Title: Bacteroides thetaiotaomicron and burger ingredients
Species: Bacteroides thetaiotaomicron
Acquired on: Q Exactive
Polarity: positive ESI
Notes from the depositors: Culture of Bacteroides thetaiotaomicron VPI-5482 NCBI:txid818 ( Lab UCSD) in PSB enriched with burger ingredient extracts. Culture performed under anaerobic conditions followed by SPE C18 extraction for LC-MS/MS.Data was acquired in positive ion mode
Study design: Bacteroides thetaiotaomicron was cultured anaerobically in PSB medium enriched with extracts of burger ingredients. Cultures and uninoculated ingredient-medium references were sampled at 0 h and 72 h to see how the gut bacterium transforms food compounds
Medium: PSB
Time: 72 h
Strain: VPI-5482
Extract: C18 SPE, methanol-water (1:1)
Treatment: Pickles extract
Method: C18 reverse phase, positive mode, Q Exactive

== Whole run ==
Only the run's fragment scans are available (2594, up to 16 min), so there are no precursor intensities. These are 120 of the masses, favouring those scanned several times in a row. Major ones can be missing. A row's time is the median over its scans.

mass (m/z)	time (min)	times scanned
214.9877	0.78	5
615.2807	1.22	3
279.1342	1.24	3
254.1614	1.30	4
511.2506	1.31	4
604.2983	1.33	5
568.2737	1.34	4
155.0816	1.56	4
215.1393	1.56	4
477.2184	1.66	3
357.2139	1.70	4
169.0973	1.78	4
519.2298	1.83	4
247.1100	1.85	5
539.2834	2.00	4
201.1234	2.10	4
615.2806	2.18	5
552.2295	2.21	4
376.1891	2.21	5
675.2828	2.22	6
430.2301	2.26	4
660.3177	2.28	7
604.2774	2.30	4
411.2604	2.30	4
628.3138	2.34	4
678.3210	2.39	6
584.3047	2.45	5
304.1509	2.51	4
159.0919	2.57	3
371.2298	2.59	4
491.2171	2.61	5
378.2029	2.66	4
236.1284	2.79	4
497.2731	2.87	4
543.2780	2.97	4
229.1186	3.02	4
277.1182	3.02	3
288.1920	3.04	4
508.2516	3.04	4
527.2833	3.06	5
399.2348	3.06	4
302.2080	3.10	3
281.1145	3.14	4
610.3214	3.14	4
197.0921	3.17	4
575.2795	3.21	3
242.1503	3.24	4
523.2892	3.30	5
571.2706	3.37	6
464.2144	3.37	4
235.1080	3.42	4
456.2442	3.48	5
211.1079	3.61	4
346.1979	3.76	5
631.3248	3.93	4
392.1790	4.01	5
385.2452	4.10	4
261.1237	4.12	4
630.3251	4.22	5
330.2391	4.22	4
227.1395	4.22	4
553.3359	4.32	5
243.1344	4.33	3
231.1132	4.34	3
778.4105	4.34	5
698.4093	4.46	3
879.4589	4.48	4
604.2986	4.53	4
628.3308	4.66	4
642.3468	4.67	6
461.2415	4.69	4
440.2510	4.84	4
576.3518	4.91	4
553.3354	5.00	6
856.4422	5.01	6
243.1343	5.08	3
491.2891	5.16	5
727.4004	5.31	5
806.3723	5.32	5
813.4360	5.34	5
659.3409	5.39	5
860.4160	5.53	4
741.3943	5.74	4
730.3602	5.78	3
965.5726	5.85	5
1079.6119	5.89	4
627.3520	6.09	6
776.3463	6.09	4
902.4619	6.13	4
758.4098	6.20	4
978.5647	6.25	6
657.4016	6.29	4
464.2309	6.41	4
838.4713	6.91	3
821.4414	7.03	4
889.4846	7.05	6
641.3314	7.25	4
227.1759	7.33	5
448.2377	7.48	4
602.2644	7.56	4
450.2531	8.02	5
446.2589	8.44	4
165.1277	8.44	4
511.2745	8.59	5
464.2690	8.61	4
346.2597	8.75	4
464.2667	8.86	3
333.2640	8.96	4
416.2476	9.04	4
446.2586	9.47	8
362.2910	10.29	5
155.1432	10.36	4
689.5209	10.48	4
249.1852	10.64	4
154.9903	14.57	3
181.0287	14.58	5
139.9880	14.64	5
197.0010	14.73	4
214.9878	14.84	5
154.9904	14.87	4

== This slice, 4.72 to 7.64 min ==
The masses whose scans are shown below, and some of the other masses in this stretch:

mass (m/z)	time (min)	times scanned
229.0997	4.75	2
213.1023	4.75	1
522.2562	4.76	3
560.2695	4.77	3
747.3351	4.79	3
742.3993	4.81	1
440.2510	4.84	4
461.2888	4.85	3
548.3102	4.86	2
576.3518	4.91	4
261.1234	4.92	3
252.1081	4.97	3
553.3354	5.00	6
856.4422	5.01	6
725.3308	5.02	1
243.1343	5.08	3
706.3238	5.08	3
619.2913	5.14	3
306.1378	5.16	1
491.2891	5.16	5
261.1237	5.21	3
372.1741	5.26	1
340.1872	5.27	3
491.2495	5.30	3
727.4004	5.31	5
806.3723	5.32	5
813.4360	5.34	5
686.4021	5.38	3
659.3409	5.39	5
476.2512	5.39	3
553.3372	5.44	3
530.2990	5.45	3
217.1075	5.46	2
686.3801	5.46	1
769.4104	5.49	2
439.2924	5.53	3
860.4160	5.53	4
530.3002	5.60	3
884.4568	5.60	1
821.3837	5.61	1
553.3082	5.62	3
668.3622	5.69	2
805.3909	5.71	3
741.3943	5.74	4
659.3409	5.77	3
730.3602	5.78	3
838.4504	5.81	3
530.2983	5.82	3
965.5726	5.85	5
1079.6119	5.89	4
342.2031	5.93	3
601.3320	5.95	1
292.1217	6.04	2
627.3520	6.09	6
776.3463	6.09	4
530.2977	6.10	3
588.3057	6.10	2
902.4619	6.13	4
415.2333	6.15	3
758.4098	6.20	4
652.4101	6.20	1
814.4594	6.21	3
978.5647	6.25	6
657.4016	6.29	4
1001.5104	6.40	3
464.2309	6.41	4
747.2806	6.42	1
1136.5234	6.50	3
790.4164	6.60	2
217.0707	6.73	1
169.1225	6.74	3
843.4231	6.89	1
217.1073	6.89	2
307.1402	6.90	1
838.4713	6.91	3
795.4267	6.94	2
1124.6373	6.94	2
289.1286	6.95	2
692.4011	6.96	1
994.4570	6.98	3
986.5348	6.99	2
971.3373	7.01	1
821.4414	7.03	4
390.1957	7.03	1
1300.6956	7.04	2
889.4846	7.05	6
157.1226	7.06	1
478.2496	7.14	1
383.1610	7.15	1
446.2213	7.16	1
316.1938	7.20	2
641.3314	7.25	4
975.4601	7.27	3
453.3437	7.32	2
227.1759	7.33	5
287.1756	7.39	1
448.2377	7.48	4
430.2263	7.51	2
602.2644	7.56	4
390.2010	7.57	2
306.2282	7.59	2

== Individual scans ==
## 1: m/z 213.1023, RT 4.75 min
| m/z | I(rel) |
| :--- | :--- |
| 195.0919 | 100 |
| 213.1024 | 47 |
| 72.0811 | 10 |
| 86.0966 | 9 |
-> Likely formula C13H12N2O ([M+H]+, ion C13H13N2O+). (p = 0.98).
Structure candidates for C13H12N2O [M+H]+, most likely first: Cordysinin C, CC(O)c1nccc2c1[nH]c1ccccc12: 17% | 2-(9H-beta-Carbolin-1-yl)ethanol, OCCc1nccc2c1[nH]c1ccccc12: 5% | 1-(9H-pyrido[3,4-b]indol-3-yl)ethanol, CC(O)c1cc2c(cn1)[nH]c1ccccc12: 3% | none of these: 75%
Peaks: 195.0919 = C13H11N2+ | 213.1024 = C13H13N2O+ (precursor)

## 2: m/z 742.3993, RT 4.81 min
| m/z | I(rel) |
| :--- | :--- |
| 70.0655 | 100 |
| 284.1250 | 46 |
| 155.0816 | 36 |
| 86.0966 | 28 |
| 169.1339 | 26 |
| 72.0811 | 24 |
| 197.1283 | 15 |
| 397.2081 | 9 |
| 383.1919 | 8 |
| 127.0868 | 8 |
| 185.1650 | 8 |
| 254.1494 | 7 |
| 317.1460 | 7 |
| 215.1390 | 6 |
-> [M+H]+ of C33H55N7O12; a weak lead is CCC(C)C(NC(=O)C(CCC(=O)O)NC(=O)CNC(=O)C1CCCN1C(=O)C(N)C(C)C)C(=O)NC(C(=O)NC(CCC(=O)O)C(=O)O)C(C)C or something close to it. (p = 0.51).
Structure candidates for C33H55N7O12 [M+H]+, most likely first: CCC(C)C(NC(=O)C(CCC(=O)O)NC(=O)CNC(=O)C1CCCN1C(=O)C(N)C(C)C)C(=O)NC(C(=O)NC(CCC(=O)O)C(=O)O)C(C)C: 43% | CC(C)CC(NC(=O)C(CCC(=O)O)NC(=O)CNC(=O)C1CCCN1C(=O)C(N)C(C)C)C(=O)NC(C(=O)NC(CCC(=O)O)C(=O)O)C(C)C (in silico): 3% | none of these: 54%
Peaks: 70.0655 = C4H8N+ | 72.0811 = C4H10N+ | 86.0966 = C5H12N+ | 127.0868 = C6H11N2O+ | 155.0816 = C7H11N2O2+ | 169.1339 = C9H17N2O+ | 185.1650 = C10H21N2O+ | 197.1283 = C10H17N2O2+ | 215.1390 = C10H19N2O3+ | 254.1494 = C12H20N3O3+ | 317.1460 = C12H21N4O6+

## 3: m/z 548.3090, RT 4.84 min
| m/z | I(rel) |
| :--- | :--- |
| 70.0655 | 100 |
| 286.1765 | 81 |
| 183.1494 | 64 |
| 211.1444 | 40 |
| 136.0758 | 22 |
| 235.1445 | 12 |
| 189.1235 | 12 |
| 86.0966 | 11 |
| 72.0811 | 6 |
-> Ion formula C27H42N5O7+; adduct and structure open. (p = 1.00).
Peaks: 70.0655 = C4H8N+ | 72.0811 = C4H10N+ | 86.0966 = C5H12N+ | 136.0758 = C8H10NO+ | 183.1494 = C10H19N2O+ | 189.1235 = C8H17N2O3+ | 211.1444 = C11H19N2O2+ | 235.1445 = C13H19N2O2+ | 286.1765 = C13H24N3O4+

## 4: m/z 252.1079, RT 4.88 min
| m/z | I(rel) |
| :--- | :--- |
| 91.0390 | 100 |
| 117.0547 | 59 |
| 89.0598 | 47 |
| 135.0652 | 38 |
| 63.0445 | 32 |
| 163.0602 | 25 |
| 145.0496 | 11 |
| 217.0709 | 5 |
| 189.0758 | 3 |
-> Ion formula C9H18NO7+; adduct and structure open. (p = 1.00). Class: Carboxylic acids and derivatives.
Peaks: 63.0445 = C2H7O2+ | 89.0598 = C4H9O2+ | 91.0390 = C3H7O3+ | 117.0547 = C5H9O3+ | 135.0652 = C5H11O4+ | 145.0496 = C6H9O4+ | 163.0602 = C6H11O5+ | 217.0709 = C9H13O6+

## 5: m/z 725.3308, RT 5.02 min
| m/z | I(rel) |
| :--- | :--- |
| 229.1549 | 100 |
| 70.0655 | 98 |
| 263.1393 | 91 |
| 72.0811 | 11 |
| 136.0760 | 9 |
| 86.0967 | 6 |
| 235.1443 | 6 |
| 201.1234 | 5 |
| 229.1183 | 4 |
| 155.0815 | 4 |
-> Ion formula probably C39H45N6O8+. (p = 0.65).
Peaks: 70.0655 = C4H8N+ | 72.0811 = C4H10N+ | 86.0967 = C5H12N+ | 136.0760 = C8H10NO+ | 201.1234 = C9H17N2O3+ | 229.1183 = C10H17N2O4+ | 229.1549 = C11H21N2O3+ | 235.1443 = C13H19N2O2+ | 263.1393 = C14H19N2O3+

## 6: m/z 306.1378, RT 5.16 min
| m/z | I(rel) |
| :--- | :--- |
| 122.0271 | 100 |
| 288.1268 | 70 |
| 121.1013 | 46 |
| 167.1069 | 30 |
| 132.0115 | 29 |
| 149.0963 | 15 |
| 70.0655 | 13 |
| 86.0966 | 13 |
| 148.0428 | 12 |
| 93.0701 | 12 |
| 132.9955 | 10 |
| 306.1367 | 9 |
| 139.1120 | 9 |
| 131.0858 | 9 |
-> Likely formula C13H23NO5S ([M+H]+, ion C13H24NO5S+). (p = 0.96). Class: Carboxylic acids and derivatives.
Structure candidates for C13H23NO5S [M+H]+, most likely first: NC(CSC(CC=O)CCCCCCC(=O)O)C(=O)O (in silico): 10% | O=C(O)CCCCCCCCC(=O)NC(CS)C(=O)O (in silico): 3% | none of these: 87%
Peaks: 70.0655 = C4H8N+ | 86.0966 = C5H12N+ | 93.0701 = C7H9+ | 121.1013 = C9H13+ | 122.0271 = C3H8NO2S+ | 131.0858 = C10H11+ | 132.0115 = C4H6NO2S+ | 132.9955 = C4H5O3S+ | 139.1120 = C9H15O+ | 148.0428 = C5H10NO2S+ | 149.0963 = C10H13O+ | 167.1069 = C10H15O2+ | 288.1268 = C13H22NO4S+ | 306.1367 = C13H24NO5S+ (precursor)

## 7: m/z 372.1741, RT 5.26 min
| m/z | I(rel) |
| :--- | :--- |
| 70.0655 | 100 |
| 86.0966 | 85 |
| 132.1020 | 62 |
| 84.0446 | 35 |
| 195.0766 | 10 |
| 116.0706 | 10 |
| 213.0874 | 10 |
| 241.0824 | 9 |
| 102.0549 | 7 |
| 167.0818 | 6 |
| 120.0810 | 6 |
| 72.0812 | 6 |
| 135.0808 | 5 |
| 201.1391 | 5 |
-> Tentative formulas, best first: C20H26N3O2S+ 0.77. Top candidate: [M+H]+ of C20H25N3O2S. Assuming C20H26N3O2S+: assigned ions: 201.1391 C13H17N2+, 167.0818 C8H11N2O2+, 135.0808 C9H11O+, 132.1020 C6H14NO2+, 120.0810 C8H10N+, 116.0706 C5H10NO2+, 102.0549 C4H8NO2+, 86.0966 C5H12N+, 84.0446 C4H6NO+, 72.0812 C4H10N+, 70.0655 C4H8N+.

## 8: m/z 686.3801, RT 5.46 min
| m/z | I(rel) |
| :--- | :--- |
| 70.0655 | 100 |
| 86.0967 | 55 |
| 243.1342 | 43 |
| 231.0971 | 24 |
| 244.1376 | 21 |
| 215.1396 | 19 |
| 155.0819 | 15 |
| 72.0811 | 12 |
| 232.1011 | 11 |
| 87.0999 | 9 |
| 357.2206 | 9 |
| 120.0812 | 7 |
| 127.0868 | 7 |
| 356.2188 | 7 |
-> Ion formula probably C31H53N6O11+. The selected precursor is its M+1 isotope peak. (p = 0.63)

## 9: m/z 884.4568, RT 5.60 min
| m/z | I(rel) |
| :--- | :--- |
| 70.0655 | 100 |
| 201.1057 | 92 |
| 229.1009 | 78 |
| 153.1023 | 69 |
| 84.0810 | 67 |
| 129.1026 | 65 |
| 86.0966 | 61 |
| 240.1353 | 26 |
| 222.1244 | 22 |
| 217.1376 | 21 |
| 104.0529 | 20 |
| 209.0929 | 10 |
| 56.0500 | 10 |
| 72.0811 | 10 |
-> Low-mass fragments fit 153.1023 C8H13N2O+, 129.1026 C6H13N2O+, 86.0966 C5H12N+, 84.0810 C5H10N+, 72.0811 C4H10N+, 70.0655 C4H8N+, 56.0500 C3H6N+. Often a marker: 86.0966 (leucine or isoleucine immonium), 84.0810 (lysine or pipecolate immonium), 70.0655 (proline immonium); isomers are possible.

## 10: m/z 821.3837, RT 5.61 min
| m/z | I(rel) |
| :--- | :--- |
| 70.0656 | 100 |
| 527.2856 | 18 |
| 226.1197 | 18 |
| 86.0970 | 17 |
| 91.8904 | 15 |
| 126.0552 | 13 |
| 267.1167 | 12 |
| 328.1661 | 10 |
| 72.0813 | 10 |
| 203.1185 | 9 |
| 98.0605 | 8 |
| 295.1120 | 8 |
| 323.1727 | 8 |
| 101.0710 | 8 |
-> Low-mass fragments fit 126.0552 C6H8NO2+, 101.0710 C4H9N2O+, 98.0605 C5H8NO+, 86.0970 C5H12N+, 72.0813 C4H10N+, 70.0656 C4H8N+. Often a marker: 86.0970 (leucine or isoleucine immonium), 70.0656 (proline immonium); isomers are possible.

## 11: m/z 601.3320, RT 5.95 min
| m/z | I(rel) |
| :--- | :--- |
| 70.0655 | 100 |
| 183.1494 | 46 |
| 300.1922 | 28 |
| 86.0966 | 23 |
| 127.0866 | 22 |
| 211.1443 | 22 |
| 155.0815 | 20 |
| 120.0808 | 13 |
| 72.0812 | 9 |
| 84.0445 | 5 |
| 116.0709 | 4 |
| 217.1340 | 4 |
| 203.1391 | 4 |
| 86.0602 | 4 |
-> Ion formula probably C30H45N6O7+. A better scan would help confirm this. (p = 0.76).
Peaks: 70.0655 = C4H8N+ | 72.0812 = C4H10N+ | 84.0445 = C4H6NO+ | 86.0966 = C5H12N+ | 116.0709 = C5H10NO2+ | 120.0808 = C8H10N+ | 127.0866 = C6H11N2O+ | 155.0815 = C7H11N2O2+ | 183.1494 = C10H19N2O+ | 203.1391 = C9H19N2O3+ | 211.1443 = C11H19N2O2+ | 217.1340 = C13H17N2O+ | 300.1922 = C14H26N3O4+

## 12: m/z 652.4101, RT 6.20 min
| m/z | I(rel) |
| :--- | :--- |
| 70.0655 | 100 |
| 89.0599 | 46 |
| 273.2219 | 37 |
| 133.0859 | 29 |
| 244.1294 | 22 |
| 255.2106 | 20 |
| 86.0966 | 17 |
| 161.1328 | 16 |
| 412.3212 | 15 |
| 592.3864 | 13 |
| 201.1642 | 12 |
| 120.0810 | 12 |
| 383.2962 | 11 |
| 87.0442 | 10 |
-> Low-mass fragments fit 161.1328 C12H17+, 133.0859 C6H13O3+, 120.0810 C8H10N+, 89.0599 C4H9O2+, 87.0442 C4H7O2+, 86.0966 C5H12N+, 70.0655 C4H8N+. Often a marker: 133.0859 (polyethylene glycol unit), 89.0599 (polyethylene glycol unit), 86.0966 (leucine or isoleucine immonium); isomers are possible.

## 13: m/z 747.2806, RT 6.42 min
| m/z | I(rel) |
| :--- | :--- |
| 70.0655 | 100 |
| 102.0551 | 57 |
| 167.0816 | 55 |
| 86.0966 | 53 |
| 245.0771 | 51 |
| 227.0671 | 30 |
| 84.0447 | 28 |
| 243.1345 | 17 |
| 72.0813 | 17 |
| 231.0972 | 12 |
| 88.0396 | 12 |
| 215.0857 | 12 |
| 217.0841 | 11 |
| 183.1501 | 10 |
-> Low-mass fragments fit 167.0816 C8H11N2O2+, 102.0551 C4H8NO2+, 88.0396 C3H6NO2+, 86.0966 C5H12N+, 84.0447 C4H6NO+, 72.0813 C4H10N+, 70.0655 C4H8N+. Often a marker: 86.0966 (leucine or isoleucine immonium), 84.0447 (glutamate or glutamine fragment), 70.0655 (proline immonium); isomers are possible.

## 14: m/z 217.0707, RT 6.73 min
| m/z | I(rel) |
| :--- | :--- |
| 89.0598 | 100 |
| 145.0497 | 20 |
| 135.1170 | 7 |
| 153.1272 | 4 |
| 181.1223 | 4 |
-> Ion formula probably C9H13O6+. (p = 0.88).
Structure candidates for C9H12O6 [M+H]+, most likely first: 3,6,9-trimethyl-1,4,7-trioxonane-2,5,8-trione, CC1OC(=O)C(C)OC(=O)C(C)OC1=O: 46% | none of these: 54%
Peaks: 89.0598 = C4H9O2+ | 145.0497 = C6H9O4+

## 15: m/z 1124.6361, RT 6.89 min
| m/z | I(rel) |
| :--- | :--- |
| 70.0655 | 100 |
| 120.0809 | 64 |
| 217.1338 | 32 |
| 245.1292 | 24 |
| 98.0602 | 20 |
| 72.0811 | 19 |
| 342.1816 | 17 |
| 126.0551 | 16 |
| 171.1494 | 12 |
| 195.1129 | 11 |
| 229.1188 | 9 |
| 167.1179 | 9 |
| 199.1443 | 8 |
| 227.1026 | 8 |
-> Low-mass fragments fit 171.1494 C9H19N2O+, 167.1179 C9H15N2O+, 126.0551 C6H8NO2+, 120.0809 C8H10N+, 98.0602 C5H8NO+, 72.0811 C4H10N+, 70.0655 C4H8N+. Often a marker: 120.0809 (phenylalanine immonium), 70.0655 (proline immonium); isomers are possible.

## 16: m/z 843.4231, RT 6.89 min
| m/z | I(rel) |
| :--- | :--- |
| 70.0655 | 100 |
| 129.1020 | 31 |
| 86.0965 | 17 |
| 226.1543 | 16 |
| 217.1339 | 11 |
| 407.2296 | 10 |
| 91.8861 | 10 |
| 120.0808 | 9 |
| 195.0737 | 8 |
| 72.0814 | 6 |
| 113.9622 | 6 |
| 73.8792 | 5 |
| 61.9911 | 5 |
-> Likely formula C38H60N8O12 ([M+Na]+, ion C38H60N8NaO12+). Another ion of the same compound would help confirm this. (p = 0.88).
Peaks: 70.0655 = C4H8N+ | 72.0814 = C4H10N+ | 86.0965 = C5H12N+ | 120.0808 = C8H10N+ | 129.1020 = C6H13N2O+ | 217.1339 = C13H17N2O+

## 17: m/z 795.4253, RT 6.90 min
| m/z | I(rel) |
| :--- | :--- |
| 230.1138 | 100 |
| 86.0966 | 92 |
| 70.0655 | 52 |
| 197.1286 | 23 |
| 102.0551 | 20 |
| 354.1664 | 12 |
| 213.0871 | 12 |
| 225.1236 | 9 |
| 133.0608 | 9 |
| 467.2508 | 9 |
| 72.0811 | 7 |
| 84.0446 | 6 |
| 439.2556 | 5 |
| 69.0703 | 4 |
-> Likely formula C36H58N8O12 ([M+H]+, ion C36H59N8O12+). (p = 0.89).
Peaks: 69.0703 = C5H9+ | 70.0655 = C4H8N+ | 72.0811 = C4H10N+ | 84.0446 = C4H6NO+ | 86.0966 = C5H12N+ | 102.0551 = C4H8NO2+ | 133.0608 = C4H9N2O3+ | 197.1286 = C10H17N2O2+ | 213.0871 = C9H13N2O4+ | 225.1236 = C11H17N2O3+ | 230.1138 = C9H16N3O4+

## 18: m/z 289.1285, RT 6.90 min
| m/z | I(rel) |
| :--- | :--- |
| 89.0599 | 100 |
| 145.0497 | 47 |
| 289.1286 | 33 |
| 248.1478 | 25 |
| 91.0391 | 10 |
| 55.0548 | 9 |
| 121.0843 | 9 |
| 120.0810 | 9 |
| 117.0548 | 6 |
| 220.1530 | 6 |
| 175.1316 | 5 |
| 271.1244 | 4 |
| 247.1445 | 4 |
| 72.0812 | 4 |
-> Ion formula probably C13H21O7+. (p = 0.75).
Peaks: 55.0548 = C4H7+ | 89.0599 = C4H9O2+ | 91.0391 = C3H7O3+ | 117.0548 = C5H9O3+ | 145.0497 = C6H9O4+ | 289.1286 = C13H21O7+ (precursor)

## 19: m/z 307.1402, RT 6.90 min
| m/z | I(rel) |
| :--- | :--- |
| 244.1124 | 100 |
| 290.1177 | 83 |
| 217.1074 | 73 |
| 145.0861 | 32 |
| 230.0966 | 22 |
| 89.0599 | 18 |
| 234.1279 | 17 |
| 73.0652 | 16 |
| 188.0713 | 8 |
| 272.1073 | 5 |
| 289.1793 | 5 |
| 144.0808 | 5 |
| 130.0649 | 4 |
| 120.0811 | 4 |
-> Ion formula probably C13H23O8+. A better scan would help confirm this.

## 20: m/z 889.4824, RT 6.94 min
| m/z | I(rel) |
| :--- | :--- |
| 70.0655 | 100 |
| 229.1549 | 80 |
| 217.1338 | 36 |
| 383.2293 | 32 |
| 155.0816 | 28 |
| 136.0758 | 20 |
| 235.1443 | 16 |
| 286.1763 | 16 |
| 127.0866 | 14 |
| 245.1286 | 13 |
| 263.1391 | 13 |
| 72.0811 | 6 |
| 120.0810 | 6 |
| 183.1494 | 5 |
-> [M+H]+ of C46H64N8O10; a weak lead is CCC(C)C(NC(=O)C1CCCN1C(=O)CNC(=O)C1CCCN1C(=O)C(Cc1ccccc1)NC(=O)C1CCCN1C(=O)C(Cc1ccc(O)cc1)NC(=O)C(N)C(C)C)C(=O)O or something close to it. (p = 0.52). Class: Carboxylic acids and derivatives.
Structure candidates for C46H64N8O10 [M+H]+, most likely first: CCC(C)C(NC(=O)C1CCCN1C(=O)CNC(=O)C1CCCN1C(=O)C(Cc1ccccc1)NC(=O)C1CCCN1C(=O)C(Cc1ccc(O)cc1)NC(=O)C(N)C(C)C)C(=O)O: 23% | CCC(C)C(NC(=O)C1CCCN1C(=O)CNC(=O)C1CCCN1C(=O)C(Cc1ccccc1)NC(=O)C1CCCN1C(=O)C(NC(=O)C(N)Cc1ccc(O)cc1)C(C)C)C(=O)O (in silico): 3% | none of these: 74%
Peaks: 70.0655 = C4H8N+ | 72.0811 = C4H10N+ | 120.0810 = C8H10N+ | 127.0866 = C6H11N2O+ | 136.0758 = C8H10NO+ | 155.0816 = C7H11N2O2+ | 183.1494 = C10H19N2O+ | 217.1338 = C13H17N2O+ | 229.1549 = C11H21N2O3+ | 235.1443 = C13H19N2O2+ | 245.1286 = C14H17N2O2+ | 263.1391 = C14H19N2O3+ | 286.1763 = C13H24N3O4+

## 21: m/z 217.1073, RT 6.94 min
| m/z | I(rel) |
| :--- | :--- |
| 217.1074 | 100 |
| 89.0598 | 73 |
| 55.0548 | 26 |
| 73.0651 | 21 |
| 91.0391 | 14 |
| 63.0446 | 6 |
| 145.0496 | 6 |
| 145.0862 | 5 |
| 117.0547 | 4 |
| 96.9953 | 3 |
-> Mass differences fit C6H10O5 to 55.0548. Tentative formulas, best first: C10H17O5+ 0.89. Top candidate: [M+H]+ of C10H16O5. Assuming C10H17O5+: assigned ions: 145.0862 C7H13O3+, 145.0496 C6H9O4+, 117.0547 C5H9O3+, 91.0391 C3H7O3+, 89.0598 C4H9O2+, 73.0651 C4H9O+, 63.0446 C2H7O2+, 55.0548 C4H7+.

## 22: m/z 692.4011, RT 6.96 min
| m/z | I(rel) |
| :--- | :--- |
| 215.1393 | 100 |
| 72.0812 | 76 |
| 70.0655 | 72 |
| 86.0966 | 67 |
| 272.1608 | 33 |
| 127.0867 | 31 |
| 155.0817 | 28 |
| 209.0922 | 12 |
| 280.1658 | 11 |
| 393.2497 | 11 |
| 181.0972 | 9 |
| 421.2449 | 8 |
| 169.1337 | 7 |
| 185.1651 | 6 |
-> Likely formula C33H53N7O9 ([M+H]+, ion C33H54N7O9+). (p = 0.74). Class: Polypeptides.
Structure candidates, most likely first: CC(C)CC(NC(=O)C(NC(=O)C1CCCN1C(=O)C1CCC(=O)N1)C(C)C)C(=O)NCC(=O)N1CCCC1C(=O)NC(C(=O)O)C(C)C as [M+H]+ (in silico): 11% | CC(C)CC(NC(=O)C(NC(=O)C1CCCN1C(=O)C(N)CCC(=O)O)C(C)C)C(=O)NCC(=O)N1CCCC1C(=O)NC(C(=O)O)C(C)C as [M+H-H2O]+: 3% | CCC(C)C(NC(=O)C(NC(=O)C1CCCN1C(=O)C1CCC(=O)N1)C(C)C)C(=O)NCC(=O)N1CCCC1C(=O)NC(C(=O)O)C(C)C as [M+H]+ (in silico): 3% | none of these: 83%
Peaks: 70.0655 = C4H8N+ | 72.0812 = C4H10N+ | 86.0966 = C5H12N+ | 127.0867 = C6H11N2O+ | 155.0817 = C7H11N2O2+ | 169.1337 = C9H17N2O+ | 181.0972 = C9H13N2O2+ | 185.1651 = C10H21N2O+ | 209.0922 = C10H13N2O3+ | 215.1393 = C10H19N2O3+ | 272.1608 = C12H22N3O4+ | 280.1658 = C14H22N3O3+

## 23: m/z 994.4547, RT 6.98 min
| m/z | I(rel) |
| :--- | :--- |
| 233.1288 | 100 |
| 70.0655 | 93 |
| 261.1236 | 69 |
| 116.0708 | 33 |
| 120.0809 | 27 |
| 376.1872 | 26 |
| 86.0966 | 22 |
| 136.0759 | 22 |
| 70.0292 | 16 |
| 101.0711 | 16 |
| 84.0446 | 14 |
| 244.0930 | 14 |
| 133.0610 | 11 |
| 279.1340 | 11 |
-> Low-mass fragments fit 136.0759 C8H10NO+, 120.0809 C8H10N+, 116.0708 C5H10NO2+, 101.0711 C4H9N2O+, 86.0966 C5H12N+, 84.0446 C4H6NO+, 70.0655 C4H8N+, 70.0292 C3H4NO+. Often a marker: 136.0759 (tyrosine immonium), 120.0809 (phenylalanine immonium), 86.0966 (leucine or isoleucine immonium); isomers are possible.

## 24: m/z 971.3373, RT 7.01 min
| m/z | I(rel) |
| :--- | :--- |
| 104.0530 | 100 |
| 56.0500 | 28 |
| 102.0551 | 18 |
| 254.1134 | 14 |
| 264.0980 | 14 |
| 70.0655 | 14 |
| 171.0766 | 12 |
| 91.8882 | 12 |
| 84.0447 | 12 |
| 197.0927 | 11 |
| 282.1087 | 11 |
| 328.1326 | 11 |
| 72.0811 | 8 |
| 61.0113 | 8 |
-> Low-mass fragments fit 171.0766 C7H11N2O3+, 102.0551 C4H8NO2+, 84.0447 C4H6NO+, 72.0811 C4H10N+, 70.0655 C4H8N+, 56.0500 C3H6N+.

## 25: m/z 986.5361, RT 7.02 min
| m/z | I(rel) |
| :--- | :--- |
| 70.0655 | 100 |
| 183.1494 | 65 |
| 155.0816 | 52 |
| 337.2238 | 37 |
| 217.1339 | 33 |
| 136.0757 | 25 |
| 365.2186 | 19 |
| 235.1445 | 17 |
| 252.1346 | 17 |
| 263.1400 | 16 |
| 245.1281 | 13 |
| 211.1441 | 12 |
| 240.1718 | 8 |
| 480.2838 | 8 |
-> [M+H]+ of C51H71N9O11; a weak lead is CCC(C)C(NC(=O)C1CCCN1C(=O)CNC(=O)C1CCCN1C(=O)C(Cc1ccccc1)NC(=O)C1CCCN1C(=O)C(Cc1ccc(O)cc1)NC(=O)C(N)C(C)C)C(=O)N1CCCC1C(=O)O or something close to it. (p = 0.52).
Structure candidates for C51H71N9O11 [M+H]+, most likely first: CCC(C)C(NC(=O)C1CCCN1C(=O)CNC(=O)C1CCCN1C(=O)C(Cc1ccccc1)NC(=O)C1CCCN1C(=O)C(Cc1ccc(O)cc1)NC(=O)C(N)C(C)C)C(=O)N1CCCC1C(=O)O: 35% | none of these: 65%
Peaks: 70.0655 = C4H8N+ | 136.0757 = C8H10NO+ | 155.0816 = C7H11N2O2+ | 183.1494 = C10H19N2O+ | 211.1441 = C11H19N2O2+ | 217.1339 = C13H17N2O+ | 235.1445 = C13H19N2O2+ | 240.1718 = C12H22N3O2+ | 245.1281 = C14H17N2O2+ | 252.1346 = C12H18N3O3+ | 263.1400 = C14H19N2O3+

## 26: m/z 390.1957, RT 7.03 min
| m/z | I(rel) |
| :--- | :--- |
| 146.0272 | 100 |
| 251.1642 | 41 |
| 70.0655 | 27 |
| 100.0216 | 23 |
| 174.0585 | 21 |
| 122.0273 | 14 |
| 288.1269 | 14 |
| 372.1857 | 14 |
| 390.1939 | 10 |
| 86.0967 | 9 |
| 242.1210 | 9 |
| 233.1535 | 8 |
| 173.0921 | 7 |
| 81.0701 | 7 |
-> Mass differences fit H2O to 372.1857. Tentative formulas, best first: C18H32NO6S+ 0.54. Top candidate: [M+H]+ of C18H31NO6S. Assuming C18H32NO6S+: fragments: 372.1857 C18H30NO5S+, 288.1269 C13H22NO4S+, 251.1642 C15H23O3+, 242.1210 C12H20NO2S+, 233.1535 C15H21O2+, 174.0585 C7H12NO2S+, 146.0272 C5H8NO2S+, 122.0273 C3H8NO2S+, 100.0216 C4H6NS+, 86.0967 C5H12N+, 81.0701 C6H9+, 70.0655 C4H8N+.

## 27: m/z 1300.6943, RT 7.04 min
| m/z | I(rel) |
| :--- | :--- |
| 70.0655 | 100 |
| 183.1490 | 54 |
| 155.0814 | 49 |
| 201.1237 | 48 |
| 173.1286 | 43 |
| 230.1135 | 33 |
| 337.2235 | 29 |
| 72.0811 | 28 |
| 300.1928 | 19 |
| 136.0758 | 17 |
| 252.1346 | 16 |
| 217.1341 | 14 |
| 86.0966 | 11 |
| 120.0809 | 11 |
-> Ion formula probably C64H94N13O16+. (p = 0.59).
Peaks: 70.0655 = C4H8N+ | 72.0811 = C4H10N+ | 86.0966 = C5H12N+ | 120.0809 = C8H10N+ | 136.0758 = C8H10NO+ | 155.0814 = C7H11N2O2+ | 173.1286 = C8H17N2O2+ | 183.1490 = C10H19N2O+ | 201.1237 = C9H17N2O3+ | 217.1341 = C13H17N2O+ | 230.1135 = C9H16N3O4+ | 252.1346 = C12H18N3O3+

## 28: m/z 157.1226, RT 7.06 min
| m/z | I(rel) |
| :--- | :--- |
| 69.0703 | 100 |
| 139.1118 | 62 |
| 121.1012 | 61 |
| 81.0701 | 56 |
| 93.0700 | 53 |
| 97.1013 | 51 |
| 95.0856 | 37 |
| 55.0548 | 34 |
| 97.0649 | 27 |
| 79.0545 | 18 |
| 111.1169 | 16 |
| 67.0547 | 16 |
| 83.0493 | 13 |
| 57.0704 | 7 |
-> [M+H]+ of C9H16O2; a weak lead is Delta-nonalactone, CCCCC1CCCC(=O)O1 or something close to it. (p = 0.50). Class: Lactones.
Structure candidates for C9H16O2 [M+H]+, most likely first: Delta-nonalactone, CCCCC1CCCC(=O)O1: 26% | -Nonanolactone, CCCCCC1CCC(=O)O1: 14% | 3-Methyl-4-octanolide, CCCCC1OC(=O)CC1C: 5% | 4-Hydroxynonenal, CCCCCC(O)C=CC=O: 3% | none of these: 52%
Peaks: 55.0548 = C4H7+ | 57.0704 = C4H9+ | 67.0547 = C5H7+ | 69.0703 = C5H9+ | 79.0545 = C6H7+ | 81.0701 = C6H9+ | 83.0493 = C5H7O+ | 93.0700 = C7H9+ | 95.0856 = C7H11+ | 97.0649 = C6H9O+ | 97.1013 = C7H13+ | 111.1169 = C8H15+ | 121.1012 = C9H13+ | 139.1118 = C9H15O+

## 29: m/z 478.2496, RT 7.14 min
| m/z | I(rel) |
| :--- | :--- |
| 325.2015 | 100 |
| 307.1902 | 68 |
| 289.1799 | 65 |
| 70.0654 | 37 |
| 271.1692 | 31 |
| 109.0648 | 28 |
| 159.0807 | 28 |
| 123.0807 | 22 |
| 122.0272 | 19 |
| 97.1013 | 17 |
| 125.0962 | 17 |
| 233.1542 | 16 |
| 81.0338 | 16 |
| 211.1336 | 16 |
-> Low-mass fragments fit 125.0962 C8H13O+, 123.0807 C8H11O+, 109.0648 C7H9O+, 97.1013 C7H13+, 81.0338 C5H5O+, 70.0654 C4H8N+. Often a marker: 70.0654 (proline immonium); isomers are possible.

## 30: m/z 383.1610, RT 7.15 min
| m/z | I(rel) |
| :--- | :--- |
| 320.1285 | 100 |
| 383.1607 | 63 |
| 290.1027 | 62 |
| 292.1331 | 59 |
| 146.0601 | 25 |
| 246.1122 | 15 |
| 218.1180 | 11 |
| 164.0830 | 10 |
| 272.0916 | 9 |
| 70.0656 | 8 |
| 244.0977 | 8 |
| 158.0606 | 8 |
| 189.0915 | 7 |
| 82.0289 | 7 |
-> Tentative formulas, best first: C21H23N2O5+ 0.84. Top candidate: [M+H]+ of C21H22N2O5. Assuming C21H23N2O5+: fragment formulas: 320.1285 C20H18NO3+, 292.1331 C19H18NO2+, 290.1027 C15H16NO5+, 272.0916 C15H14NO4+, 246.1122 C14H16NO3+, 244.0977 C14H14NO3+, 218.1180 C13H16NO2+, 189.0915 C12H13O2+, 158.0606 C10H8NO+, 146.0601 C9H8NO+, 82.0289 C4H4NO+, 70.0656 C4H8N+.

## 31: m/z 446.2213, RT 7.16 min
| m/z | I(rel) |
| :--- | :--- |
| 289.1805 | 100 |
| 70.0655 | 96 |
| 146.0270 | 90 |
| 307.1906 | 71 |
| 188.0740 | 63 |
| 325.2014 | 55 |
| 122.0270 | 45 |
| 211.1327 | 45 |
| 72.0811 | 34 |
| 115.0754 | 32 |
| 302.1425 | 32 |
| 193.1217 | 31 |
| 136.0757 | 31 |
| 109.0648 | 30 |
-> Ion formula probably C21H36NO7S+. (p = 0.70).
Peaks: 70.0655 = C4H8N+ | 72.0811 = C4H10N+ | 109.0648 = C7H9O+ | 115.0754 = C6H11O2+ | 122.0270 = C3H8NO2S+ | 136.0757 = C8H10NO+ | 146.0270 = C5H8NO2S+ | 188.0740 = C8H14NO2S+ | 193.1217 = C12H17O2+ | 211.1327 = C12H19O3+ | 289.1805 = C18H25O3+ | 302.1425 = C14H24NO4S+ | 307.1906 = C18H27O4+ | 325.2014 = C18H29O5+

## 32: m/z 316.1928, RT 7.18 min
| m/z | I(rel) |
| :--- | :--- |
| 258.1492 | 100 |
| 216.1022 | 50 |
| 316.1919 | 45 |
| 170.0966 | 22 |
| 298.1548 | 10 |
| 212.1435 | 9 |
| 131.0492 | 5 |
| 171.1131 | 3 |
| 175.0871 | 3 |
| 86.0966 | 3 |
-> Ion formula probably C19H26NO3+. (p = 0.65).
Peaks: 131.0492 = C9H7O+ | 170.0966 = C12H12N+ | 212.1435 = C15H18N+ | 216.1022 = C13H14NO2+ | 258.1492 = C16H20NO2+ | 316.1919 = C19H26NO3+ (precursor)

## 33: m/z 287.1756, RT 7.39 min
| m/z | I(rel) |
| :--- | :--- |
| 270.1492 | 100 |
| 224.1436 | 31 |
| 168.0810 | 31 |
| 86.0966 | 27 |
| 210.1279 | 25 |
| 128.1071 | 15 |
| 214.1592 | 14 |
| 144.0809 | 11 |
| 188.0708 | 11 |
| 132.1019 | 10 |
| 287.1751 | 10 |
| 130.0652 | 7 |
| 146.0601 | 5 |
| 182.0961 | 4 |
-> [M+H]+ of C17H22N2O2; best candidate, uncertain: CCCCCC1NC(C(=O)O)Cc2c1[nH]c1ccccc21. (p = 0.69).
Structure candidates for C17H22N2O2 [M+H]+, most likely first: CCCCCC1NC(C(=O)O)Cc2c1[nH]c1ccccc21: 69% | none of these: 31%
Peaks: 86.0966 = C5H12N+ | 128.1071 = C7H14NO+ | 130.0652 = C9H8N+ | 132.1019 = C6H14NO2+ | 144.0809 = C10H10N+ | 146.0601 = C9H8NO+ | 168.0810 = C12H10N+ | 182.0961 = C13H12N+ | 188.0708 = C11H10NO2+ | 210.1279 = C15H16N+ | 214.1592 = C15H20N+ | 224.1436 = C16H18N+ | 270.1492 = C17H20NO2+ | 287.1751 = C17H23N2O2+ (precursor)

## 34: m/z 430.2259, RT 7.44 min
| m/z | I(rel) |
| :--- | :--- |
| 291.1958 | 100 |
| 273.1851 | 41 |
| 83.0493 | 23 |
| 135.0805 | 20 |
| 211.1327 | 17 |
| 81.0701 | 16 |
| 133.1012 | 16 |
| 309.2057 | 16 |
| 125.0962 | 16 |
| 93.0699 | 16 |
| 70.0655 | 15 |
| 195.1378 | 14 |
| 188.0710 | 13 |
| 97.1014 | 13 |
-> Likely formula C21H35NO6S ([M+H]+, ion C21H36NO6S+). (p = 0.78).
Peaks: 70.0655 = C4H8N+ | 81.0701 = C6H9+ | 83.0493 = C5H7O+ | 93.0699 = C7H9+ | 97.1014 = C7H13+ | 125.0962 = C8H13O+ | 133.1012 = C10H13+ | 135.0805 = C9H11O+ | 188.0710 = C11H10NO2+ | 195.1378 = C12H19O2+ | 211.1327 = C12H19O3+ | 273.1851 = C18H25O2+ | 291.1958 = C18H27O3+ | 309.2057 = C18H29O4+

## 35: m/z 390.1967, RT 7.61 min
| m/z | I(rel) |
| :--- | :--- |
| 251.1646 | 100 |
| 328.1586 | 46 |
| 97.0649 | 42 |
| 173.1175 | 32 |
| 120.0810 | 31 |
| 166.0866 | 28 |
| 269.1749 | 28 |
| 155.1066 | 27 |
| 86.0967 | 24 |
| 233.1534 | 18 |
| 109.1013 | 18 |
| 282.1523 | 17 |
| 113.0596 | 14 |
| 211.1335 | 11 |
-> Low-mass fragments fit 173.1175 C9H17O3+, 155.1066 C9H15O2+, 120.0810 C8H10N+, 113.0596 C6H9O2+, 109.1013 C8H13+, 97.0649 C6H9O+, 86.0967 C5H12N+. Often a marker: 120.0810 (phenylalanine immonium), 86.0967 (leucine or isoleucine immonium); isomers are possible.

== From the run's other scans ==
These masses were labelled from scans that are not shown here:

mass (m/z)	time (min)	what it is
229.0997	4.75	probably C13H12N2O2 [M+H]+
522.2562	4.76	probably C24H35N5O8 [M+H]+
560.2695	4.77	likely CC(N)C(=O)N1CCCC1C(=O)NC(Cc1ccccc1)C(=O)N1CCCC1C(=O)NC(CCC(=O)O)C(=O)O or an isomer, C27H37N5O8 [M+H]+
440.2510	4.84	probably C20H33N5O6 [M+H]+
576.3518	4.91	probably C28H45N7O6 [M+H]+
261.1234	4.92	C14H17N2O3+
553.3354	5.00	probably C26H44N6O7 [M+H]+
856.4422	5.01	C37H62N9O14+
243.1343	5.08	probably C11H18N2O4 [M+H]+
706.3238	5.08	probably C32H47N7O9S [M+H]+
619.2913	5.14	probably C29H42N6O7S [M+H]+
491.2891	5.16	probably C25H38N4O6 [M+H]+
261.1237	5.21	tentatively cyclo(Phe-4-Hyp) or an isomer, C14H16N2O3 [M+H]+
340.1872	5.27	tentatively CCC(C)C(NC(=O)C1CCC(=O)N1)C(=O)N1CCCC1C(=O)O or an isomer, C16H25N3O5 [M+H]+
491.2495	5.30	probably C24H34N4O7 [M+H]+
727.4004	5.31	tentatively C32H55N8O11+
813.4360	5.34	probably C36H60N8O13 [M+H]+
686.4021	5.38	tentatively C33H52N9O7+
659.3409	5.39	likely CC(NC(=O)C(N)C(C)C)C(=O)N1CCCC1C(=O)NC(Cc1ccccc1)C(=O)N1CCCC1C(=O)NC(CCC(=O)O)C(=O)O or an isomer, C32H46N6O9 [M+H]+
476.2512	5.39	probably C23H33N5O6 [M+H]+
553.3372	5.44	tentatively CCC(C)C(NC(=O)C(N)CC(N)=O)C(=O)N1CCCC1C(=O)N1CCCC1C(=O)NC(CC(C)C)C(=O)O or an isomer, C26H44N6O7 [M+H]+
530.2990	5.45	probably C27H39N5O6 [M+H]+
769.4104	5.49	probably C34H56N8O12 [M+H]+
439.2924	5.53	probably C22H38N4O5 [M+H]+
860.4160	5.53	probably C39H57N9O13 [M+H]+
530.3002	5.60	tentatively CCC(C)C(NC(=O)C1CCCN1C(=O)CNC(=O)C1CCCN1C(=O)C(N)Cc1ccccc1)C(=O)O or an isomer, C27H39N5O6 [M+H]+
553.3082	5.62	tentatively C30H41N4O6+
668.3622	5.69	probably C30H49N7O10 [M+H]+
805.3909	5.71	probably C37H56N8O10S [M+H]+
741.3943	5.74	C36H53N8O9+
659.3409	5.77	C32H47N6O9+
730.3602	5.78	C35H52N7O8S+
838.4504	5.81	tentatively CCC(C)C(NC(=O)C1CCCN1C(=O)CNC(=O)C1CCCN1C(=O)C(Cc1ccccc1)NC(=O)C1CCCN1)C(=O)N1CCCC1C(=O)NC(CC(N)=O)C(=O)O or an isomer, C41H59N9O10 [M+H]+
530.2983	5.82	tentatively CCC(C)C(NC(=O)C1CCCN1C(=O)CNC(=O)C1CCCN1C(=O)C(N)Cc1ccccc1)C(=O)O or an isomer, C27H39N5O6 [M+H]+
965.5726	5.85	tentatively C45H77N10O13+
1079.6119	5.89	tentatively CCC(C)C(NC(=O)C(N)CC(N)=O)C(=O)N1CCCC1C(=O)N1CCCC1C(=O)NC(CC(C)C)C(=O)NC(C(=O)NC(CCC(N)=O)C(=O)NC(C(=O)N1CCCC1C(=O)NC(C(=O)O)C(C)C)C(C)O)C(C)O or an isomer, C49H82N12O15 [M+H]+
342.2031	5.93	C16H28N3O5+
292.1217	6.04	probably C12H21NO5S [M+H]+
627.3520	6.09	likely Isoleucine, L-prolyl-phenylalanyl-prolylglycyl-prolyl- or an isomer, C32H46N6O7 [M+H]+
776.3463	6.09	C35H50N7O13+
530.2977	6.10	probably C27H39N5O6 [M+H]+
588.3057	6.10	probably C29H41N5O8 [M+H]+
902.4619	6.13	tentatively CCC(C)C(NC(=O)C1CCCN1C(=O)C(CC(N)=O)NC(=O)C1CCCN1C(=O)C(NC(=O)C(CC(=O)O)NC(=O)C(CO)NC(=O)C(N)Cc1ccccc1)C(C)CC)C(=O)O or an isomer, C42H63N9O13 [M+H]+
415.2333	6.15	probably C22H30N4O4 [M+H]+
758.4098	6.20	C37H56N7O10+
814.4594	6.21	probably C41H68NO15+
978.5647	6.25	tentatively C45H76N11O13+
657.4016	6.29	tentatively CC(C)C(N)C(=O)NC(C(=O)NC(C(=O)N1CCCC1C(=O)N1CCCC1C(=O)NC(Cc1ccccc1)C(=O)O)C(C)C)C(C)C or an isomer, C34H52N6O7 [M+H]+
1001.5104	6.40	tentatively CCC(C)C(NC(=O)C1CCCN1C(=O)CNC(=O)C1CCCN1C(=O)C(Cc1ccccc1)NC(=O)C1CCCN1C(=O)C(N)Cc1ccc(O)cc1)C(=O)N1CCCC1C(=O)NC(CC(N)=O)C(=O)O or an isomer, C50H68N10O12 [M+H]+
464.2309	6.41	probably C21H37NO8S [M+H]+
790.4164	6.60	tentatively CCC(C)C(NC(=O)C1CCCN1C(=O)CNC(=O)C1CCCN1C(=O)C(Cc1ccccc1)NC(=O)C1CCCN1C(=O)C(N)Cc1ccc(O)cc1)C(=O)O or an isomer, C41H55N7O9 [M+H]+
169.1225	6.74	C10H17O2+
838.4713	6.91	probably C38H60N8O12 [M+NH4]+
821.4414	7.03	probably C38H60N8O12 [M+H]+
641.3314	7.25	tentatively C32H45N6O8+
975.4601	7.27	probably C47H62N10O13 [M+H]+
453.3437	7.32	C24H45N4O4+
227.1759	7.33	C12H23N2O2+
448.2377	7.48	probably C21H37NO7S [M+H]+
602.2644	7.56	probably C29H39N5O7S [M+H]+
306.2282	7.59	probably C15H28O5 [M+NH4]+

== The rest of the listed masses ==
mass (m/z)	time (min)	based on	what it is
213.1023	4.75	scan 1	probably C13H12N2O [M+H]+
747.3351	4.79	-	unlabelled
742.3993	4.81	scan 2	tentatively CCC(C)C(NC(=O)C(CCC(=O)O)NC(=O)CNC(=O)C1CCCN1C(=O)C(N)C(C)C)C(=O)NC(C(=O)NC(CCC(=O)O)C(=O)O)C(C)C or an isomer, C33H55N7O12 [M+H]+
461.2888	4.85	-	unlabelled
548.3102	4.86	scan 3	C27H42N5O7+
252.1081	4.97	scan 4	C9H18NO7+
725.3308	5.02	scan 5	tentatively C39H45N6O8+
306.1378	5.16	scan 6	probably C13H23NO5S [M+H]+
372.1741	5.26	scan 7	unlabelled
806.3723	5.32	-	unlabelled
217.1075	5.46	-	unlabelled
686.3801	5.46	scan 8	perhaps an isotope peak of C31H53N6O11+
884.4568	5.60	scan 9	unlabelled
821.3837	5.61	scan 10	unlabelled
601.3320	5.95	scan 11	tentatively C30H45N6O7+
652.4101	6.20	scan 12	unlabelled
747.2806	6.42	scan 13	unlabelled
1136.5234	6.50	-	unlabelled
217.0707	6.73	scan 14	tentatively C9H13O6+
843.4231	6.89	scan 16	probably C38H60N8O12 [M+Na]+
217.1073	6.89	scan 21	unlabelled
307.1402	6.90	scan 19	tentatively C13H23O8+
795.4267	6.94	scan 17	probably C36H58N8O12 [M+H]+
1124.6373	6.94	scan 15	unlabelled
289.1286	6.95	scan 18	tentatively C13H21O7+
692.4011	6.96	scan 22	probably C33H53N7O9 [M+H]+
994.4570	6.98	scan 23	unlabelled
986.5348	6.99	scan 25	tentatively CCC(C)C(NC(=O)C1CCCN1C(=O)CNC(=O)C1CCCN1C(=O)C(Cc1ccccc1)NC(=O)C1CCCN1C(=O)C(Cc1ccc(O)cc1)NC(=O)C(N)C(C)C)C(=O)N1CCCC1C(=O)O or an isomer, C51H71N9O11 [M+H]+
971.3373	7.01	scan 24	unlabelled
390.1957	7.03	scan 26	unlabelled
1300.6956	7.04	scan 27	tentatively C64H94N13O16+
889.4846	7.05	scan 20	tentatively CCC(C)C(NC(=O)C1CCCN1C(=O)CNC(=O)C1CCCN1C(=O)C(Cc1ccccc1)NC(=O)C1CCCN1C(=O)C(Cc1ccc(O)cc1)NC(=O)C(N)C(C)C)C(=O)O or an isomer, C46H64N8O10 [M+H]+
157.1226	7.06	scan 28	tentatively Delta-nonalactone or an isomer, C9H16O2 [M+H]+
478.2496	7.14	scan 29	unlabelled
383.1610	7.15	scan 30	unlabelled
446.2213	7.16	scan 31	tentatively C21H36NO7S+
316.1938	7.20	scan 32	tentatively C19H26NO3+
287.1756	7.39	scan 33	tentatively CCCCCC1NC(C(=O)O)Cc2c1[nH]c1ccccc21, C17H22N2O2 [M+H]+
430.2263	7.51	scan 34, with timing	probably [M+H-H2O]+ of the molecule that gives 448.2377 (C21H37NO7S)
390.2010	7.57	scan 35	unlabelled

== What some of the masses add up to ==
- At 7.48 min, 2 masses probably come from one molecule, C21H37NO7S: 448.2377 [M+H]+ and 430.2263 [M+H-H2O]+.